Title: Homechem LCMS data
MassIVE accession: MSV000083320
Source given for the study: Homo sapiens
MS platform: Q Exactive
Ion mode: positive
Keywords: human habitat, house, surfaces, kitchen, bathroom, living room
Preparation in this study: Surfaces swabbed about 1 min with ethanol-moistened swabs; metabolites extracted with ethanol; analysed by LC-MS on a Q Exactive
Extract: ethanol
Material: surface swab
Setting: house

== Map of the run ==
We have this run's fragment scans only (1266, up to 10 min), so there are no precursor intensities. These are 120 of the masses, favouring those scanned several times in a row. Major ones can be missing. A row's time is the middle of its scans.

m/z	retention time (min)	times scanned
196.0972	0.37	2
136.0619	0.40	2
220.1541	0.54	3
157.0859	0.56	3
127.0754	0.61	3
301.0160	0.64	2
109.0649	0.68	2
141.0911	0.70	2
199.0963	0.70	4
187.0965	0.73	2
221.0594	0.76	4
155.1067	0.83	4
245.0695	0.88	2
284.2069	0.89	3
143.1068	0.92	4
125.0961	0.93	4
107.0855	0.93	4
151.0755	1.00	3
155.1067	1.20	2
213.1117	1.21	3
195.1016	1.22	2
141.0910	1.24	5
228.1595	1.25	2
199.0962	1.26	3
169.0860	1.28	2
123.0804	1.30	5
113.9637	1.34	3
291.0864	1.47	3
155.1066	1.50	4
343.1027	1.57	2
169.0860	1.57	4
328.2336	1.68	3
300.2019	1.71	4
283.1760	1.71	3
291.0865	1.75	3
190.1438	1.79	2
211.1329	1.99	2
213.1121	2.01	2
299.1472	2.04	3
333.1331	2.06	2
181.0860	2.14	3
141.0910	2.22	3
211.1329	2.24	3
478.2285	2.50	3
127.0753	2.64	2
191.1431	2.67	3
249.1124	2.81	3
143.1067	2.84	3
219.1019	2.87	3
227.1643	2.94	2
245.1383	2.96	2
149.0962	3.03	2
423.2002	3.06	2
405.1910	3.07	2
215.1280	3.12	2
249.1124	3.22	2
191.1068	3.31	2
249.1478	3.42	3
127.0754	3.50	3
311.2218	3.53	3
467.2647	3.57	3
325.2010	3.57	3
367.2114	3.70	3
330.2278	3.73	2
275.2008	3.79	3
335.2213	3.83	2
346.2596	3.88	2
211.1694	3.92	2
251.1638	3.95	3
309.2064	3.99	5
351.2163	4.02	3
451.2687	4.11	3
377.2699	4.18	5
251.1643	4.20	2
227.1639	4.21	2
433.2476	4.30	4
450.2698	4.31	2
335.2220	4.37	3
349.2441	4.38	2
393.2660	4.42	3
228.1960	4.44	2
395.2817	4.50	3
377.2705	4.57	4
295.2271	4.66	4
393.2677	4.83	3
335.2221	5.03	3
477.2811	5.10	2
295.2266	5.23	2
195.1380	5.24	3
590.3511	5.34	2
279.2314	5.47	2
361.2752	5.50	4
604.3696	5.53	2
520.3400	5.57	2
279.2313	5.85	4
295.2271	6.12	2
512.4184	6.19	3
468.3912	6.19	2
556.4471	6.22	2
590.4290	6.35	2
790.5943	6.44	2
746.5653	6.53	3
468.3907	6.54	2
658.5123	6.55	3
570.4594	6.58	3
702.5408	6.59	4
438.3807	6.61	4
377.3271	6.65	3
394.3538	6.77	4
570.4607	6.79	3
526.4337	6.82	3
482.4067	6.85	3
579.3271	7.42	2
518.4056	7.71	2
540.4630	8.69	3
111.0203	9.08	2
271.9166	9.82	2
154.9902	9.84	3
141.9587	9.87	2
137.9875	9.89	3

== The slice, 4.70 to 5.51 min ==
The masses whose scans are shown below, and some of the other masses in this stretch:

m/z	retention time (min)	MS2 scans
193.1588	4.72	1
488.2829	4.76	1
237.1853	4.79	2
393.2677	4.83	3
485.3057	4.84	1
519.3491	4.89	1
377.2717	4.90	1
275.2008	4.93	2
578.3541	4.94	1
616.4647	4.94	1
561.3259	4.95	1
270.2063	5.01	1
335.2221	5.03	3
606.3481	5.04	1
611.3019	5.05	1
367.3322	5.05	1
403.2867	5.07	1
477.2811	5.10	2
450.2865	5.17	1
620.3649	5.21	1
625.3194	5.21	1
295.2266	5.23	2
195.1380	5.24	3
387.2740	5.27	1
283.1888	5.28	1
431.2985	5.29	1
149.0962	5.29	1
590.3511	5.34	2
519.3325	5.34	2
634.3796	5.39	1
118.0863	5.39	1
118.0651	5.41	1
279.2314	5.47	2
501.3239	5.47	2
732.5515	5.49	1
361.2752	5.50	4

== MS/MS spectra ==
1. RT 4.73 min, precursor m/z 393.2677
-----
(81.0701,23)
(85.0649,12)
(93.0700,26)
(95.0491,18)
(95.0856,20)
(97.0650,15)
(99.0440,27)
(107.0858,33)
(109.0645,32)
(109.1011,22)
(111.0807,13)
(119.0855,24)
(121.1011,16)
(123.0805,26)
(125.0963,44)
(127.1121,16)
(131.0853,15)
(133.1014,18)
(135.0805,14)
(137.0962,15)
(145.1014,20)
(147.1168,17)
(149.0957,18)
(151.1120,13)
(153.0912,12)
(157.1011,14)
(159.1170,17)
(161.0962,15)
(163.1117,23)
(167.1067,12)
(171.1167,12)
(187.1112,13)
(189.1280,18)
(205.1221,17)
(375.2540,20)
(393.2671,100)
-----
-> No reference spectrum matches. Ranked ion formulas (unconfirmed): C20H41O5S+ 0.86. Top candidate: [M+H]+ of C20H40O5S. Assuming C20H41O5S+: assigned ions: 205.1221 C13H17O2+, 189.1280 C13H17O+, 187.1112 C13H15O+, 171.1167 C13H15+, 167.1067 C10H15O2+, 163.1117 C11H15O+, 161.0962 C11H13O+, 159.1170 C12H15+, 157.1011 C12H13+, 153.0912 C9H13O2+, 151.1120 C10H15O+, 149.0957 C10H13O+, 147.1168 C11H15+, 145.1014 C11H13+, 137.0962 C9H13O+, 135.0805 C9H11O+, 133.1014 C10H13+, 131.0853 C10H11+, 127.1121 C8H15O+, 125.0963 C8H13O+, 123.0805 C8H11O+, 121.1011 C9H13+, 119.0855 C9H11+, 111.0807 C7H11O+, 109.1011 C8H13+, 109.0645 C7H9O+, 107.0858 C8H11+, 99.0440 C5H7O2+, 97.0650 C6H9O+, 95.0856 C7H11+, 95.0491 C6H7O+, 93.0700 C7H9+, 85.0649 C5H9O+, 81.0701 C6H9+.

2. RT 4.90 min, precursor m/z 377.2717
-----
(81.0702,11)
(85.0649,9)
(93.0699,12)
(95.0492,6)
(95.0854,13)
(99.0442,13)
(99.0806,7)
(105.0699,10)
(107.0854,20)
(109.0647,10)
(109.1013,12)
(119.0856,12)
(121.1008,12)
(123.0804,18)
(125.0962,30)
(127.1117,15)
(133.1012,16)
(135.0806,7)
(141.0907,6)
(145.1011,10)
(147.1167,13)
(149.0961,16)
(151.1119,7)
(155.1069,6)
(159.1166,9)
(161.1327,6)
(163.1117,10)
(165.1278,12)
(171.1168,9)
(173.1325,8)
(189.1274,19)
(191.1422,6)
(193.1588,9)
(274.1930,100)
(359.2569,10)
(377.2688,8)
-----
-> Ion formula probably C23H37O4+.
Peak formulas, by exact mass: 377.2688: precursor; 359.2569: C23H35O3+ (H2O lost); 274.1930: C18H26O2+•; 193.1588: C13H21O+; 191.1422: C13H19O+; 189.1274: C13H17O+; 173.1325: C13H17+; 171.1168: C13H15+; 165.1278: C11H17O+; 163.1117: C11H15O+; 161.1327: C12H17+; 159.1166: C12H15+; 155.1069: C9H15O2+; 151.1119: C10H15O+; 149.0961: C10H13O+; 147.1167: C11H15+; 145.1011: C11H13+; 141.0907: C8H13O2+; 135.0806: C9H11O+; 133.1012: C10H13+; 127.1117: C8H15O+; 125.0962: C8H13O+; 123.0804: C8H11O+; 121.1008: C9H13+; 119.0856: C9H11+; 109.1013: C8H13+; 109.0647: C7H9O+; 107.0854: C8H11+; 105.0699: C8H9+; 99.0806: C6H11O+; 99.0442: C5H7O2+; 95.0854: C7H11+; 95.0492: C6H7O+; 93.0699: C7H9+; 85.0649: C5H9O+; 81.0702: C6H9+

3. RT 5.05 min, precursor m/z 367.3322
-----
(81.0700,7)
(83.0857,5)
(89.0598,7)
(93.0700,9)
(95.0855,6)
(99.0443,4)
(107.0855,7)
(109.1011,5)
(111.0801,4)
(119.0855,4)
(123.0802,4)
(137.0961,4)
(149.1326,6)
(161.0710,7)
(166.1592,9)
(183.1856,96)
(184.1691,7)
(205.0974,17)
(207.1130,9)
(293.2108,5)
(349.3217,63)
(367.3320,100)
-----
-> The ion is C22H43N2O2+.
Peak formulas, by exact mass: 367.3320: precursor; 349.3217: C22H41N2O+ (H2O lost); 184.1691: C11H22NO+; 183.1856: C11H23N2+; 166.1592: C11H20N+; 149.1326: C11H17+; 137.0961: C9H13O+; 123.0802: C8H11O+; 119.0855: C9H11+; 111.0801: C7H11O+; 109.1011: C8H13+; 107.0855: C8H11+; 99.0443: C5H7O2+; 95.0855: C7H11+; 93.0700: C7H9+; 83.0857: C6H11+; 81.0700: C6H9+

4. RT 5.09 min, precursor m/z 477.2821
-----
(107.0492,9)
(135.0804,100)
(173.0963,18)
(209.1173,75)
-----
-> The ion is C27H41O7+.
Peak formulas, by exact mass: 209.1173: C12H17O3+; 173.0963: C12H13O+; 135.0804: C9H11O+; 107.0492: C7H7O+

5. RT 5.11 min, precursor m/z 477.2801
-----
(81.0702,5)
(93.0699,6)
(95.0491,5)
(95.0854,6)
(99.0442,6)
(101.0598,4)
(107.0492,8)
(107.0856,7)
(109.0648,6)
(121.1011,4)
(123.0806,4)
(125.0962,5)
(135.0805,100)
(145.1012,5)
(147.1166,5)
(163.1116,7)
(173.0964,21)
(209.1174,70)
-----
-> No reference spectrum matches. Ranked ion formulas (unconfirmed): C22H41N2O9+ 0.20. Low-mass fragments fit 163.1116 C11H15O+, 135.0805 C9H11O+, 125.0962 C8H13O+, 109.0648 C7H9O+, 107.0856 C8H11+, 107.0492 C7H7O+, 99.0442 C5H7O2+, 95.0854 C7H11+, 95.0491 C6H7O+, 93.0699 C7H9+, 81.0702 C6H9+.

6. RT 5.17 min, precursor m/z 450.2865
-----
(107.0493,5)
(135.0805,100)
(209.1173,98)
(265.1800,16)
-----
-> Ion C25H40NO6+, likely [M+NH4]+ of C25H36O6; structure open.
Peak formulas, by exact mass: 265.1800: C16H25O3+; 209.1173: C12H17O3+; 135.0805: C9H11O+; 107.0493: C7H7O+
Candidates for C25H36O6 [M+NH4]+, with the chance of each: CCCCOCC(O)COc1ccc(C(C)(C)c2ccc(OCC(O)CO)cc2)cc1 46%; none of these 54%

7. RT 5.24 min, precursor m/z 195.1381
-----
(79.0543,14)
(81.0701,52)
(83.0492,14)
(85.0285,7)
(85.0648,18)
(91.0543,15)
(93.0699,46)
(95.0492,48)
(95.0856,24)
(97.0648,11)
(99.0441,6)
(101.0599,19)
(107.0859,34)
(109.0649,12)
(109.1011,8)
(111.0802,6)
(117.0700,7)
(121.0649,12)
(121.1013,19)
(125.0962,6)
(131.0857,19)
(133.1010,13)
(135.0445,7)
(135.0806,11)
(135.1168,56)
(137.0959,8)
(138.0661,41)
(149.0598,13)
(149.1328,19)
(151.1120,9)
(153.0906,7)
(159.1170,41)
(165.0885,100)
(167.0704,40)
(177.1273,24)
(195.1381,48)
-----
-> The ion is C12H19O2+.
Peak formulas, by exact mass: 195.1381: precursor; 177.1273: C12H17O+ (H2O lost); 159.1170: C12H15+ (2 H2O lost); 153.0906: C9H13O2+ (C3H6 lost); 151.1120: C10H15O+ (C2H4O lost); 149.1328: C11H17+ (CH2O2 lost); 137.0959: C9H13O+ (C3H6O lost); 135.1168: C10H15+ (C2H4O2 lost); 135.0806: C9H11O+ (C3H8O lost); 133.1010: C10H13+ (C2H6O2 lost); 131.0857: C10H11+; 125.0962: C8H13O+ (C4H6O lost); 121.1013: C9H13+ (C3H6O2 lost); 121.0649: C8H9O+ (C4H10O lost); 117.0700: C9H9+; 111.0802: C7H11O+ (C5H8O lost); 109.1011: C8H13+ (C4H6O2 lost); 109.0649: C7H9O+ (C5H10O lost); 107.0859: C8H11+ (C4H8O2 lost); 101.0599: C5H9O2+ (C7H10 lost); 99.0441: C5H7O2+ (C7H12 lost); 97.0648: C6H9O+ (C6H10O lost); 95.0856: C7H11+; 95.0492: C6H7O+; 93.0699: C7H9+; 91.0543: C7H7+; 85.0648: C5H9O+; 85.0285: C4H5O2+; 83.0492: C5H7O+; 81.0701: C6H9+; 79.0543: C6H7+

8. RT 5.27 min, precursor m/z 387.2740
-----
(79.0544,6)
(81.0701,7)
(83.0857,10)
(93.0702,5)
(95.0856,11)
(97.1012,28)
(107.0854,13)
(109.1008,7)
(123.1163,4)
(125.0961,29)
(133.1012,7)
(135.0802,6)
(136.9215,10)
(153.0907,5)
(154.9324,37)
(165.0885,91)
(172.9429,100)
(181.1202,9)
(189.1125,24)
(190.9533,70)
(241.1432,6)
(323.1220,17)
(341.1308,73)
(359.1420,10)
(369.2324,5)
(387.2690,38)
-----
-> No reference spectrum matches. No confident formula. Low-mass fragments fit 135.0802 C9H11O+, 133.1012 C10H13+, 125.0961 C8H13O+, 109.1008 C8H13+, 107.0854 C8H11+, 97.1012 C7H13+, 95.0856 C7H11+, 83.0857 C6H11+, 81.0701 C6H9+, 79.0544 C6H7+.

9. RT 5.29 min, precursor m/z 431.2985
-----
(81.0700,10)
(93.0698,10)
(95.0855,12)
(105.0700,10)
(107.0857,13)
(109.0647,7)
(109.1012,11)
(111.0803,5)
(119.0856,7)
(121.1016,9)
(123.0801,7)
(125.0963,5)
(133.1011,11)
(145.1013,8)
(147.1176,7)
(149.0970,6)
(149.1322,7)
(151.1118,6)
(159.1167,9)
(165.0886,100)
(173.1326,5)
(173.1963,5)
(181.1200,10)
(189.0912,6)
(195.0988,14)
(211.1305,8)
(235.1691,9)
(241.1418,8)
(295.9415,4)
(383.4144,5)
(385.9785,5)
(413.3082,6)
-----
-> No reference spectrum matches. Ranked ion formulas (unconfirmed): C21H44NaO7+ 0.09. Low-mass fragments fit 173.1326 C13H17+, 159.1167 C12H15+, 151.1118 C10H15O+, 149.1322 C11H17+, 147.1176 C11H15+, 145.1013 C11H13+, 133.1011 C10H13+, 125.0963 C8H13O+, 121.1016 C9H13+, 119.0856 C9H11+, 111.0803 C7H11O+, 109.1012 C8H13+, 109.0647 C7H9O+, 107.0857 C8H11+, 105.0700 C8H9+, 95.0855 C7H11+, 93.0698 C7H9+, 81.0700 C6H9+.

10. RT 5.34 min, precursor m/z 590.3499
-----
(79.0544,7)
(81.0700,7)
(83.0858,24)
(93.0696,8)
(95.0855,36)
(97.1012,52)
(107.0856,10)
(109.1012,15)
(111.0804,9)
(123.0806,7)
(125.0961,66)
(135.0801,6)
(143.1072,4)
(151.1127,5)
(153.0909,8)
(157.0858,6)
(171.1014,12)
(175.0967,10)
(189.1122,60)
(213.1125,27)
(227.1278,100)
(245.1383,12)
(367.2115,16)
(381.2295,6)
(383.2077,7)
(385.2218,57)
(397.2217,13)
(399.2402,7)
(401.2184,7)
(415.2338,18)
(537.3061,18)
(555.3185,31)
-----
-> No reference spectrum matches. No confident formula. Low-mass fragments fit 157.0858 C8H13O3+, 125.0961 C8H13O+, 123.0806 C8H11O+, 111.0804 C7H11O+, 109.1012 C8H13+, 107.0856 C8H11+, 97.1012 C7H13+, 95.0855 C7H11+, 93.0696 C7H9+, 83.0858 C6H11+, 81.0700 C6H9+, 79.0544 C6H7+.

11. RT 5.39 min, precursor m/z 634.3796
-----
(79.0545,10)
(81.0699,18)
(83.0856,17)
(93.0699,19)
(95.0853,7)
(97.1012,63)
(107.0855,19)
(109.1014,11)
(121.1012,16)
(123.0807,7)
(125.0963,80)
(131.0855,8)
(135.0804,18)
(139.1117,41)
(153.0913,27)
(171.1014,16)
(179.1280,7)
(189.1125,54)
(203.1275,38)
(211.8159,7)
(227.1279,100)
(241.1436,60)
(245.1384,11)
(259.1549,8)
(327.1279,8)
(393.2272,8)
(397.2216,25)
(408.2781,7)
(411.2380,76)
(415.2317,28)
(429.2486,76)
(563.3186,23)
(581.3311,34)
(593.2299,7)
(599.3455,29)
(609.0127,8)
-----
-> Ion formula probably C31H56NO12+.
Peak formulas, by exact mass: 581.3311: C31H49O10+ (2 H2O + NH3 lost); 429.2486: C22H37O8+; 415.2317: C21H35O8+; 411.2380: C22H35O7+; 397.2216: C21H33O7+; 327.1279: C12H23O10+; 259.1549: C13H23O5+; 245.1384: C12H21O5+; 241.1436: C13H21O4+; 227.1279: C12H19O4+; 203.1275: C10H19O4+; 189.1125: C9H17O4+; 179.1280: C8H19O4+; 171.1014: C9H15O3+; 153.0913: C9H13O2+; 139.1117: C9H15O+; 135.0804: C9H11O+; 131.0855: C10H11+; 125.0963: C8H13O+; 123.0807: C8H11O+; 121.1012: C9H13+; 109.1014: C8H13+; 107.0855: C8H11+; 97.1012: C7H13+; 95.0853: C7H11+; 93.0699: C7H9+; 83.0856: C6H11+; 81.0699: C6H9+; 79.0545: C6H7+

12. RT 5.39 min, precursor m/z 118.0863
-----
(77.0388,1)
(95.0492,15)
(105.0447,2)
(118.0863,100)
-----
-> Ion formula probably C5H12NO2+.

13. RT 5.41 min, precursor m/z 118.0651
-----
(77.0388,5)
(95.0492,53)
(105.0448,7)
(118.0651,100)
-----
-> Ion formula probably C8H8N+.

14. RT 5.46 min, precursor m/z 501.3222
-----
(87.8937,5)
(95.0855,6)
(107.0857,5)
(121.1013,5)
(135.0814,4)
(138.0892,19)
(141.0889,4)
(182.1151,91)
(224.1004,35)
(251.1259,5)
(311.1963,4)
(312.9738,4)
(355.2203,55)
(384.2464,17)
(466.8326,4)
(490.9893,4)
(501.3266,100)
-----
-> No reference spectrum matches. No confident formula. Low-mass fragments fit 121.1013 C9H13+, 107.0857 C8H11+, 95.0855 C7H11+.

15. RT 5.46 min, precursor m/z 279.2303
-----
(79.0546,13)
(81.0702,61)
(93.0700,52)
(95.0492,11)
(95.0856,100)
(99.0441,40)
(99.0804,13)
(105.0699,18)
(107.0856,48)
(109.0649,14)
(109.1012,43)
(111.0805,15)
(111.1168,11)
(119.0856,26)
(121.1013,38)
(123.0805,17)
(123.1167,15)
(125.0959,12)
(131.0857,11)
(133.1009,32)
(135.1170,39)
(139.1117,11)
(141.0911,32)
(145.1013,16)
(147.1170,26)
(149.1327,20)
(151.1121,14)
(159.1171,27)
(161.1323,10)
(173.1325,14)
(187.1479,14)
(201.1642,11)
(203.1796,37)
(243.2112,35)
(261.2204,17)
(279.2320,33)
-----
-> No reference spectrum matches. No confident formula. Neutral losses: H2O to 261.2204. Low-mass fragments fit 161.1323 C12H17+, 151.1121 C10H15O+, 149.1327 C11H17+, 147.1170 C11H15+, 141.0911 C8H13O2+, 139.1117 C9H15O+, 135.1170 C10H15+, 133.1009 C10H13+, 125.0959 C8H13O+, 123.1167 C9H15+, 123.0805 C8H11O+, 121.1013 C9H13+, 119.0856 C9H11+, 111.1168 C8H15+, 111.0805 C7H11O+, 109.1012 C8H13+, 109.0649 C7H9O+, 107.0856 C8H11+, 105.0699 C8H9+, 99.0804 C6H11O+, 99.0441 C5H7O2+, 95.0856 C7H11+, 95.0492 C6H7O+, 93.0700 C7H9+, 81.0702 C6H9+, 79.0546 C6H7+.

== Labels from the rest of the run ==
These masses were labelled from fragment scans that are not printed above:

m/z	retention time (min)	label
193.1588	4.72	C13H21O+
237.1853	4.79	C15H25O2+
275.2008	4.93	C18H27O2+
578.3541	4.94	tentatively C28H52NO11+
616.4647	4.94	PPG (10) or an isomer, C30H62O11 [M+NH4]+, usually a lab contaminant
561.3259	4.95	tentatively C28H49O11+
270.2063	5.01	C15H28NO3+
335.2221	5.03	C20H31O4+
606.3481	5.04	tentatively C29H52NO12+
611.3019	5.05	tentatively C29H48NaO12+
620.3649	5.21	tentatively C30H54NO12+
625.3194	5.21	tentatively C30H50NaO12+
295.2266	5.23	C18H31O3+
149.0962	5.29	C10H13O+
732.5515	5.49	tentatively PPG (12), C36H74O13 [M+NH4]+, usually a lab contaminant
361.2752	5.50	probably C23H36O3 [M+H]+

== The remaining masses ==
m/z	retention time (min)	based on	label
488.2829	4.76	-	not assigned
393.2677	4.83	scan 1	not assigned
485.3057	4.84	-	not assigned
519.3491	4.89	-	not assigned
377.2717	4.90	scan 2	tentatively C23H37O4+
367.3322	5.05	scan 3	C22H43N2O2+
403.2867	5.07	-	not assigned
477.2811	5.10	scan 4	C27H41O7+
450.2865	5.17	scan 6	probably C25H36O6 [M+NH4]+
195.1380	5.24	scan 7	C12H19O2+
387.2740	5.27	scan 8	not assigned
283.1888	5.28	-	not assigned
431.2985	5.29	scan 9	not assigned
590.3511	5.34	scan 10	not assigned
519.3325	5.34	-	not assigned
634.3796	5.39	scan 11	tentatively C31H56NO12+
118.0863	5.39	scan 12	tentatively C5H12NO2+
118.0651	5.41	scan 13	tentatively C8H8N+
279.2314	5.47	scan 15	not assigned
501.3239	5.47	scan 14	not assigned